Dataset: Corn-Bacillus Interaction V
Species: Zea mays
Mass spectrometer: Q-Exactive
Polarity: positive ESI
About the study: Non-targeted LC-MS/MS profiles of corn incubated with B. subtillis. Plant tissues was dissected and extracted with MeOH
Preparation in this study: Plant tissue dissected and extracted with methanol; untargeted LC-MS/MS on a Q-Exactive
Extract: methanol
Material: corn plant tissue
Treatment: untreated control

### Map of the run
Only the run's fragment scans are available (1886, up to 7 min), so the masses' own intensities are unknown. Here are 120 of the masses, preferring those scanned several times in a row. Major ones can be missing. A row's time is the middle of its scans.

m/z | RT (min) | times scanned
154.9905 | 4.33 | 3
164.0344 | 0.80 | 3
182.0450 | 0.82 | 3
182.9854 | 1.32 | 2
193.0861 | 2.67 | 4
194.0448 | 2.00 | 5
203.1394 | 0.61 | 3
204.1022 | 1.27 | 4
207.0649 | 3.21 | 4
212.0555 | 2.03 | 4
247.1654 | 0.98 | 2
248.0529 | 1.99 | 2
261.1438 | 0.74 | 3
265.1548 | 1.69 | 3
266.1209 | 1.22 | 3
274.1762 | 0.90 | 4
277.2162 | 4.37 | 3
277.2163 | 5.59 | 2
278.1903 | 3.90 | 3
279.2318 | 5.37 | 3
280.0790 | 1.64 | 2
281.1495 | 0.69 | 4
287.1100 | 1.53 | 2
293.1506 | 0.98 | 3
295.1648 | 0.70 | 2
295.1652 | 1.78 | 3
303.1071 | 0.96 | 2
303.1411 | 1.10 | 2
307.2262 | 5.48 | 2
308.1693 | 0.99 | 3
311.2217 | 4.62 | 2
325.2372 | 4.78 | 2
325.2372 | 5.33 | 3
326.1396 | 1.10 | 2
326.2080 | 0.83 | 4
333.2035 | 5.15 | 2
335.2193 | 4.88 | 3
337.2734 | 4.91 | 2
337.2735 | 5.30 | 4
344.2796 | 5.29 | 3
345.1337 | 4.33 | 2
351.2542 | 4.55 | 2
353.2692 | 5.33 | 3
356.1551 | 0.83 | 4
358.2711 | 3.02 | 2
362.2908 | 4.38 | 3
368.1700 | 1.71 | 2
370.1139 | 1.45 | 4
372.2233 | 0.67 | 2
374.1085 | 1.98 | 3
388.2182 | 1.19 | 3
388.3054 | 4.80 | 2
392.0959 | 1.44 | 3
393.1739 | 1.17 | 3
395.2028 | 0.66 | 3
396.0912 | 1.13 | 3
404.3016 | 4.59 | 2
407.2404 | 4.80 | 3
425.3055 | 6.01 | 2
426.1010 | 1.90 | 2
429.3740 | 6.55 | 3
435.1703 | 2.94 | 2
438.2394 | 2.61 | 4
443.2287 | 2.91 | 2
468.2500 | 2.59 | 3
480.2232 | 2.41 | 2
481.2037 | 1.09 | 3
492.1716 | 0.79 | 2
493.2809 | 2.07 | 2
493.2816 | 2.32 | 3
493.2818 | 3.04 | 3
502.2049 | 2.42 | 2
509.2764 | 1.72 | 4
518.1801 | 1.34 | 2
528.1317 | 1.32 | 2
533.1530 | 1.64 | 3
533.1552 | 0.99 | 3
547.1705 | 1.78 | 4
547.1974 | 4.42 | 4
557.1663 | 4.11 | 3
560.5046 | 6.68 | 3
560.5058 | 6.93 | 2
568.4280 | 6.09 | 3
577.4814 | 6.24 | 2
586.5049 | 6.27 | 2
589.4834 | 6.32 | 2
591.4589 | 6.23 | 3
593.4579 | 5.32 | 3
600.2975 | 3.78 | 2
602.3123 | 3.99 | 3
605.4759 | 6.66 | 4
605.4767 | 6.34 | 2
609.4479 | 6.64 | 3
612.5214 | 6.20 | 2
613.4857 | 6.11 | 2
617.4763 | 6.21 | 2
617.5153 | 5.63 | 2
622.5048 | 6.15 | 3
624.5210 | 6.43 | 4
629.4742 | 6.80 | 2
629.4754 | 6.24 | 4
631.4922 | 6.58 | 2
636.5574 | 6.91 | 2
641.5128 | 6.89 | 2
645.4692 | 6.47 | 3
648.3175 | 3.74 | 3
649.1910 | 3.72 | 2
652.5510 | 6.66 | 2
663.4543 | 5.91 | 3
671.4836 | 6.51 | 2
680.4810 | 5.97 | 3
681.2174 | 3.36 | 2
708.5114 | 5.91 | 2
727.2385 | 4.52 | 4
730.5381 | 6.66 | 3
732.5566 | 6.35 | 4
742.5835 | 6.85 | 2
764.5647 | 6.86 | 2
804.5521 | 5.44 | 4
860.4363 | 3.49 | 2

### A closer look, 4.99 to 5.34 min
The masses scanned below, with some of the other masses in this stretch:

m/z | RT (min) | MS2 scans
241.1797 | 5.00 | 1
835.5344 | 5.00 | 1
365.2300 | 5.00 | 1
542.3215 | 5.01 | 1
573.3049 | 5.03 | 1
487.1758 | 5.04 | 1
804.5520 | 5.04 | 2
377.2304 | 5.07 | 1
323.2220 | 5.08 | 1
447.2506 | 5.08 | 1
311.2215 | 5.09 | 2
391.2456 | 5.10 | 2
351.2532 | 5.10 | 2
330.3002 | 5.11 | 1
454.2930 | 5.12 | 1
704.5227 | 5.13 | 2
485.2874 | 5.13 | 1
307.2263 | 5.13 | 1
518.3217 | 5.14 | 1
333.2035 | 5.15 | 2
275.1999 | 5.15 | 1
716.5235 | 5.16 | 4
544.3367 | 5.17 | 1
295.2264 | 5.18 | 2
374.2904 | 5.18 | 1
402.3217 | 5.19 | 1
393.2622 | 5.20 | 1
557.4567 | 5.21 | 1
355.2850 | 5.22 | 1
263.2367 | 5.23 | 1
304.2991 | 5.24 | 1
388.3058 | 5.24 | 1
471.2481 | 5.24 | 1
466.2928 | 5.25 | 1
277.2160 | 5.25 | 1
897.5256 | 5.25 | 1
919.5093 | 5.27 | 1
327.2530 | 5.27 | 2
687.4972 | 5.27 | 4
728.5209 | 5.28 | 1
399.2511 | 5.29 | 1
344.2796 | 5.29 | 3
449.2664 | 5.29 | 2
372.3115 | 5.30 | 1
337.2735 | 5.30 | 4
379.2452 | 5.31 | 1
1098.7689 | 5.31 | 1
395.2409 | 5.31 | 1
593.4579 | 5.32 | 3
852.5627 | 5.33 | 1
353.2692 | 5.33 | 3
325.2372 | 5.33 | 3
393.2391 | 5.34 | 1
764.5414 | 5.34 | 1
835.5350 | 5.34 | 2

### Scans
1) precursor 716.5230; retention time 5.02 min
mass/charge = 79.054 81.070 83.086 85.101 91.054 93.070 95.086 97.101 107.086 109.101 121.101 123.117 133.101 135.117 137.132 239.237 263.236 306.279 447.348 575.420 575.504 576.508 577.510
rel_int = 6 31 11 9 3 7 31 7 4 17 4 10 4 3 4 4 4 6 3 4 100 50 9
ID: Level 3: PE 34:2 | C39H74NO8P | [M+H]+.

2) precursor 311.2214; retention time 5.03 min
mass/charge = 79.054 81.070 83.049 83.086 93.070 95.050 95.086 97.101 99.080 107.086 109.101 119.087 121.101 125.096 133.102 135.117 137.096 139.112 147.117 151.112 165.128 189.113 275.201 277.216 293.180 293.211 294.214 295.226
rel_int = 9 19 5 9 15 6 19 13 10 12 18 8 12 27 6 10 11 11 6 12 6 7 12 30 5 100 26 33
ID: The ion is C18H31O4+.

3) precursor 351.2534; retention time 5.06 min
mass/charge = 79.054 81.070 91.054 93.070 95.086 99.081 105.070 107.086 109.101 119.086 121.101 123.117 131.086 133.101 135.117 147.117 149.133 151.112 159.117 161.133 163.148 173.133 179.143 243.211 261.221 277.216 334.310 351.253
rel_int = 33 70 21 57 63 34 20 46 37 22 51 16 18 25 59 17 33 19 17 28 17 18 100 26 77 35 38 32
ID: The ion is C21H35O4+.

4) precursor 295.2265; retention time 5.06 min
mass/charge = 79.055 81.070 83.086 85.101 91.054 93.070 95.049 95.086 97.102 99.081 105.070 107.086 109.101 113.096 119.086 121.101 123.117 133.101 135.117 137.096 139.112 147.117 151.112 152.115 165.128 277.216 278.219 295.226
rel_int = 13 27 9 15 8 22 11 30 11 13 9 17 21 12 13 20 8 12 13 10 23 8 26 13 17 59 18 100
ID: Peaks explained: 277.216 C18H29O2+, 151.112 C10H15O+, 95.086 C7H11+, 81.070 C6H9+. The ion is C18H31O3+. May be an in-source fragment.

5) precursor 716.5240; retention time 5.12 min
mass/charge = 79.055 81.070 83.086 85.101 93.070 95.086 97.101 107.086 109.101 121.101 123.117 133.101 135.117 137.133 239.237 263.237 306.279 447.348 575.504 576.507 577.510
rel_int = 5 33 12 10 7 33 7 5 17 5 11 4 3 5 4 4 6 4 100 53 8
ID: Fragment formulas: 575.504 C37H67O4+, 109.101 C8H13+, 95.086 C7H11+, 81.070 C6H9+. PE 34:2, C39H74NO8P, [M+H]+; phosphatidylethanolamine by its class-specific fragments. Sum composition; the individual chains are not resolved.

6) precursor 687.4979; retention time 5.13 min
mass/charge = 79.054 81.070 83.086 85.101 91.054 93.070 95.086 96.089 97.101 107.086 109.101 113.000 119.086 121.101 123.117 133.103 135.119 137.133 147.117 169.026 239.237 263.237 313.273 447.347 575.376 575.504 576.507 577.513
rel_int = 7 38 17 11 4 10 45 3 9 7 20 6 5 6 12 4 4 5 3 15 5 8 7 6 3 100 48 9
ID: Ion C38H72O8P+, likely [M+H]+ of C38H71O8P; structure open. Class: Glycerophospholipids.

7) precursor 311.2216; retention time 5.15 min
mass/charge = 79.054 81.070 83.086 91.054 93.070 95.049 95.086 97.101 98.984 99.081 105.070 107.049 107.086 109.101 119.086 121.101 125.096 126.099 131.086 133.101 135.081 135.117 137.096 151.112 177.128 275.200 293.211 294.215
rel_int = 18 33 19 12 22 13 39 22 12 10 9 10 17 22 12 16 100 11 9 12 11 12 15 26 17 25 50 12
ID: Peaks explained: 293.211 C18H29O3+, 275.200 C18H27O2+, 151.112 C10H15O+, 125.096 C8H13O+, 95.086 C7H11+, 81.070 C6H9+. The ion is C18H31O4+.

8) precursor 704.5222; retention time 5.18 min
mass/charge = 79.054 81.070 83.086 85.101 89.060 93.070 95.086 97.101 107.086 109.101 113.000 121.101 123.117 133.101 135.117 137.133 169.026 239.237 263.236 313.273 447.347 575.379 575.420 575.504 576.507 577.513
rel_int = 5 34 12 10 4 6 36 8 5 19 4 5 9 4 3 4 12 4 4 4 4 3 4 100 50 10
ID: Assigned product ions: 575.504 C37H67O4+, 169.026 C4H10O5P+, 109.101 C8H13+, 95.086 C7H11+, 83.086 C6H11+, 81.070 C6H9+. [M+NH4]+ of C38H71O8P; a weak lead is CCCCCC=CCC=CCCCCCCCC(=O)OC(COC(=O)CCCCCCCCCCCCCCC)COP(=O)(O)OC or something close to it. Class: Glycerophospholipids.

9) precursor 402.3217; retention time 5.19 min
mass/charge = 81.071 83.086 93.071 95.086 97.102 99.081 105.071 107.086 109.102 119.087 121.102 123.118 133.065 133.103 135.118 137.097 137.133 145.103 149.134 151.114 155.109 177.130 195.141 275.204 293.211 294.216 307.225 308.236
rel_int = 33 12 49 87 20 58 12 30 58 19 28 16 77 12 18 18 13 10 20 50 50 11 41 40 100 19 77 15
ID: Tentative composition C22H44NO5+.

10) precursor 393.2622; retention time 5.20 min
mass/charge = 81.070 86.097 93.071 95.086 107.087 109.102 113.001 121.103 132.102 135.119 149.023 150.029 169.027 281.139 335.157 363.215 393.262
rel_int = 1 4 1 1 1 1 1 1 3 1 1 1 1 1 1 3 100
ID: Low-mass fragments fit 95.086 C7H11+, 93.071 C7H9+, 86.097 C5H12N+, 81.070 C6H9+. Often a marker: 86.097 (leucine or isoleucine immonium); isomers are possible.

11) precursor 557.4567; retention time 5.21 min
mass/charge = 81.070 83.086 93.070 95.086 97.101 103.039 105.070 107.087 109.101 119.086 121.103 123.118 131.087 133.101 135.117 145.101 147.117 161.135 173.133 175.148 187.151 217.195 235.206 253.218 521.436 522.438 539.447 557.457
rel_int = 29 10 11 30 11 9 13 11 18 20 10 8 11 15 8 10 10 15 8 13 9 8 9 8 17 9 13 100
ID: Neutral losses: H2O to 539.447, 2 H2O to 521.436. Low-mass fragments fit 133.101 C10H13+, 119.086 C9H11+, 109.101 C8H13+, 95.086 C7H11+, 81.070 C6H9+.

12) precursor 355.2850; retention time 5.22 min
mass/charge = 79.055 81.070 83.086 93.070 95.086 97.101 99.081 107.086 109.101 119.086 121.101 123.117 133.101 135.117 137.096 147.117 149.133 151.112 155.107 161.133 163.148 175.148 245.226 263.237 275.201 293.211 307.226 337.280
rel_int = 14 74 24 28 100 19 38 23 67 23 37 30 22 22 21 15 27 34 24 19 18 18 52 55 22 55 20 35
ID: Assigned ions: 95.086 C7H11+, 81.070 C6H9+. Probably MG 18:2, C21H38O4, as [M+H]+.

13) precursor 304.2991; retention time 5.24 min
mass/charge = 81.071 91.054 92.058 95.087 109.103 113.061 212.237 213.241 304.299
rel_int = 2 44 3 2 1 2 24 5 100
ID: Fragments: 212.237 C14H30N+, 91.054 C7H7+. [M]+ of C21H38N; probably Benzododecinium, CCCCCCCCCCCC[N+](C)(C)Cc1ccccc1 or a near isomer. Class: Benzene and substituted derivatives.

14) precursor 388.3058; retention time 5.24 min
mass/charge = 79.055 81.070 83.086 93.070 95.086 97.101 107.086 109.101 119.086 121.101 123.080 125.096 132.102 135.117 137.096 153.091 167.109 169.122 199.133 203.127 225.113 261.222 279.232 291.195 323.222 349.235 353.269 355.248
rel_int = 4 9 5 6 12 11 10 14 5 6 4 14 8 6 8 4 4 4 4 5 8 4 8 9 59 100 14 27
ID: Neutral losses: H2O + NH3 to 353.269. Assigned ions: 353.269 C21H37O4+, 125.096 C8H13O+. Ion C21H42NO5+, likely [M+NH4]+ of C21H38O5; structure open. Some main peaks are unassigned, so the spectrum may be mixed.

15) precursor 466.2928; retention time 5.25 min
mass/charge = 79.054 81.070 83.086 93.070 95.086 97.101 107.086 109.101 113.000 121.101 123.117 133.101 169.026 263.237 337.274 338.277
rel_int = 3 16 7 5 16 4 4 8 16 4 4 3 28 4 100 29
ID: [M+NH4]+ of C22H41O7P; a weak lead is CCCCCC=CCC=CCCCCCCCC(=O)OCC(O)COP(=O)(O)OC or something close to it. Class: Glycerophospholipids.

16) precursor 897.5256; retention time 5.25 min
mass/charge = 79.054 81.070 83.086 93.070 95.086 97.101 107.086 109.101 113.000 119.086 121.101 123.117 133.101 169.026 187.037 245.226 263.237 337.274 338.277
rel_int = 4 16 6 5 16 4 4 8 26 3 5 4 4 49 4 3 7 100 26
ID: Elutes with scan 15, and together they fit one molecule, C22H41O7P, as [M+NH4]+ there and [2M+H]+ here. That would make the ion C44H83O14P2+.

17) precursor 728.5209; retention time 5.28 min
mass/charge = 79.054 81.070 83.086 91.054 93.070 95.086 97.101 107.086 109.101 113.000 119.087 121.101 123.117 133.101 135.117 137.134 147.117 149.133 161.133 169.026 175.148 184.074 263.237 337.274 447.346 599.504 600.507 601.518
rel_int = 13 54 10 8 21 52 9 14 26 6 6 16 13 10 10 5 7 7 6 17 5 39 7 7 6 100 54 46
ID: Tentative composition C40H75NO8P+.

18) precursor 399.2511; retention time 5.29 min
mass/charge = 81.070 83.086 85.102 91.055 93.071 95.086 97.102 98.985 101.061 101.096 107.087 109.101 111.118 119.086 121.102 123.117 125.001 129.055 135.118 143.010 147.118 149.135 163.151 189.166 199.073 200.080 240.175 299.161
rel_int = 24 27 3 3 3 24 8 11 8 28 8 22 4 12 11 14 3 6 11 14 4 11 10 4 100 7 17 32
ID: Appears at about the same time as scan 12, and the two masses fit one molecule, C21H38O4, as [M+H]+ there and [M+2Na-H]+ here. Without that clue: [M+H]+ of C18H39O7P, probably Tri(butoxyethyl)phosphate, CCCCOCCOP(=O)(OCCOCCCC)OCCOCCCC. Class: Organic phosphoric acids and derivatives.
Chance of each structure for C18H39O7P [M+H]+:
Tri(butoxyethyl)phosphate, CCCCOCCOP(=O)(OCCOCCCC)OCCOCCCC 0.82
other 0.18

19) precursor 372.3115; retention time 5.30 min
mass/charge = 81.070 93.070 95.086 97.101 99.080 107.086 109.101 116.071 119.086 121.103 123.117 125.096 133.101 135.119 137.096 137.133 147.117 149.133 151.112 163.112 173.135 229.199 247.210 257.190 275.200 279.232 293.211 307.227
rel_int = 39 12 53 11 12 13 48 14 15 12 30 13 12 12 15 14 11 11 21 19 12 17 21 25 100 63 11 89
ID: Appears at about the same time as scan 12, and together they fit one molecule, C21H38O4, as [M+H]+ there and [M+NH4]+ here. The ion is then C21H42NO4+.

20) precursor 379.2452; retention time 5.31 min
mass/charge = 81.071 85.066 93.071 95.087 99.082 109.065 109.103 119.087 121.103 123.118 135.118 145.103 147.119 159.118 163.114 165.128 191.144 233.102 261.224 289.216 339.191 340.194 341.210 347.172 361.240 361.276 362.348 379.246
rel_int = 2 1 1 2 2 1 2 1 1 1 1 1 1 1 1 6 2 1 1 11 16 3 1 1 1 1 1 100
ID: Tentative composition C20H36NaO5+. A better scan would help confirm this.

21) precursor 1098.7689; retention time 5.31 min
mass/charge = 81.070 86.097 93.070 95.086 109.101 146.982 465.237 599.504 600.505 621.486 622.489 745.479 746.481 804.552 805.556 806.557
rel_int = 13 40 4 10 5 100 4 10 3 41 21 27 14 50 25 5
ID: Low-mass fragments fit 95.086 C7H11+, 86.097 C5H12N+, 81.070 C6H9+.

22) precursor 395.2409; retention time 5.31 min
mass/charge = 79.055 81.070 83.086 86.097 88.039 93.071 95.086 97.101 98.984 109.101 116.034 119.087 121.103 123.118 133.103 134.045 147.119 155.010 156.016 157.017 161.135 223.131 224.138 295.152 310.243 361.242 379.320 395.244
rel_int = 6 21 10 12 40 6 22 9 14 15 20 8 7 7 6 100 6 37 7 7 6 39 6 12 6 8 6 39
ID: Low-mass fragments fit 116.034 C4H6NO3+, 109.101 C8H13+, 95.086 C7H11+, 88.039 C3H6NO2+, 81.070 C6H9+.

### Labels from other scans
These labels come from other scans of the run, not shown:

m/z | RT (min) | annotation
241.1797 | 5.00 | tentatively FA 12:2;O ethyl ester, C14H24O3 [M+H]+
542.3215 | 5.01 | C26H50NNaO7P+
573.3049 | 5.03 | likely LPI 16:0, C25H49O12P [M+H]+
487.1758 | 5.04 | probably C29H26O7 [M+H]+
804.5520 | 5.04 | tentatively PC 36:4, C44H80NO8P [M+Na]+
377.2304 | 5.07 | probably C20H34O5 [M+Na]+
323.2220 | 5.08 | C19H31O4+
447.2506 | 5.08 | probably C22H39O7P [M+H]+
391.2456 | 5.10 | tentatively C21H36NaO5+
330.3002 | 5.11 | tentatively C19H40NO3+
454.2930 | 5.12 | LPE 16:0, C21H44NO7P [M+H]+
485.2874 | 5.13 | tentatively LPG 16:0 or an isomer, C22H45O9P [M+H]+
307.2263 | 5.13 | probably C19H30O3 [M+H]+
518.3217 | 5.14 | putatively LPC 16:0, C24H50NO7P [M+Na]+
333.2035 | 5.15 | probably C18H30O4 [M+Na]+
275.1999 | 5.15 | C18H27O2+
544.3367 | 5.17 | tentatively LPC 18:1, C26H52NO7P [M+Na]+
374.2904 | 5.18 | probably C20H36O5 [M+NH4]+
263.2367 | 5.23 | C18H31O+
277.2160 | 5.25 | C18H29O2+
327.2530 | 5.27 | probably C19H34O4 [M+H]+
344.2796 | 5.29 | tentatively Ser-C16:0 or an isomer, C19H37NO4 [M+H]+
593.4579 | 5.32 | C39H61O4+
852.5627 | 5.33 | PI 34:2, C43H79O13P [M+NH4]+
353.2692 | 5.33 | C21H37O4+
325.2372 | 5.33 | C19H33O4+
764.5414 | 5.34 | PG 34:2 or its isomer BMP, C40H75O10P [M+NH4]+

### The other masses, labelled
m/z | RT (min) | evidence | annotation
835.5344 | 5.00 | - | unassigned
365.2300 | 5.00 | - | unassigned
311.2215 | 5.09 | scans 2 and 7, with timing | probably [M+H]+ of the molecule that gives 333.2035 (C18H30O4)
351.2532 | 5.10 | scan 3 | C21H35O4+
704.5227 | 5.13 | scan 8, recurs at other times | tentatively CCCCCC=CCC=CCCCCCCCC(=O)OC(COC(=O)CCCCCCCCCCCCCCC)COP(=O)(O)OC or an isomer, C38H71O8P [M+NH4]+ (perhaps background, or a peak's tail)
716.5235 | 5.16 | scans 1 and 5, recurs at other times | PE 34:2, C39H74NO8P [M+H]+ (perhaps background, or a peak's tail)
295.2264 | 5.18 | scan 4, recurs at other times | C18H31O3+ (perhaps background, or a peak's tail)
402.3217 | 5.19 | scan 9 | tentatively C22H44NO5+
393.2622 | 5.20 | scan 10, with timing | probably [M+Na]+ of the molecule that gives 388.3058 (C21H38O5)
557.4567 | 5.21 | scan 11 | unassigned
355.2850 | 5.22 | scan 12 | likely MG 18:2, C21H38O4 [M+H]+
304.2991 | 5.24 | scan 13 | likely Benzododecinium or an isomer, C21H38N [M]+, usually a lab contaminant
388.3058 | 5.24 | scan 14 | probably C21H38O5 [M+NH4]+ (the spectrum may be mixed)
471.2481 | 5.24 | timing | probably [M+Na]+ of the molecule that gives 466.2928 (tentatively CCCCCC=CCC=CCCCCCCCC(=O)OCC(O)COP(=O)(O)OC or an isomer)
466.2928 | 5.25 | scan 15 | tentatively CCCCCC=CCC=CCCCCCCCC(=O)OCC(O)COP(=O)(O)OC or an isomer, C22H41O7P [M+NH4]+
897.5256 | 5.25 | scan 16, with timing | probably [2M+H]+ of the molecule that gives 466.2928 (tentatively CCCCCC=CCC=CCCCCCCCC(=O)OCC(O)COP(=O)(O)OC or an isomer)
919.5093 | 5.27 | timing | probably [2M+Na]+ of the molecule that gives 466.2928 (tentatively CCCCCC=CCC=CCCCCCCCC(=O)OCC(O)COP(=O)(O)OC or an isomer)
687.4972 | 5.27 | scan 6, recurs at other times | probably C38H71O8P [M+H]+ (perhaps background, or a peak's tail)
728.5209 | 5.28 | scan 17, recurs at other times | tentatively C40H75NO8P+ (perhaps background, or a peak's tail)
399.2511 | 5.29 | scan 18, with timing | likely Tri(butoxyethyl)phosphate, C18H39O7P [M+H]+, usually a lab contaminant, though it may just be [M+2Na-H]+ of the molecule that gives 355.2850 (likely MG 18:2)
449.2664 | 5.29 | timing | probably [M+H]+ of the molecule that gives 466.2928 (tentatively CCCCCC=CCC=CCCCCCCCC(=O)OCC(O)COP(=O)(O)OC or an isomer)
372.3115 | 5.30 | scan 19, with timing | probably [M+NH4]+ of the molecule that gives 355.2850 (likely MG 18:2)
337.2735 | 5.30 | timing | probably [M+H-H2O]+ of the molecule that gives 355.2850 (likely MG 18:2)
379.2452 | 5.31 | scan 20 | tentatively C20H36NaO5+
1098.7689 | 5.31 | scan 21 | unassigned
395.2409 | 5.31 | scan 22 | unassigned
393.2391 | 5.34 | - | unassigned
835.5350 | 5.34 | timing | probably [M+H]+ of the molecule that gives 852.5627 (PI 34:2)

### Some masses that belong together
- At 5.15 min, 2 masses probably come from one molecule, C18H30O4: 333.2035 [M+Na]+ and 311.2215 [M+H]+.
- At 5.22 min, 3 masses probably come from one molecule, likely MG 18:2 (C21H38O4): 355.2850 [M+H]+, 372.3115 [M+NH4]+ and 337.2735 [M+H-H2O]+.
- At 5.24 min, 2 masses probably come from one molecule, C21H38O5: 388.3058 [M+NH4]+ and 393.2622 [M+Na]+.
- At 5.25 min, 5 masses probably come from one molecule, tentatively CCCCCC=CCC=CCCCCCCCC(=O)OCC(O)COP(=O)(O)OC or an isomer (C22H41O7P): 466.2928 [M+NH4]+, 449.2664 [M+H]+, 471.2481 [M+Na]+, 897.5256 [2M+H]+ and 919.5093 [2M+Na]+.
- At 5.33 min, 2 masses probably come from one molecule, PI 34:2 (C43H79O13P): 852.5627 [M+NH4]+ and 835.5350 [M+H]+.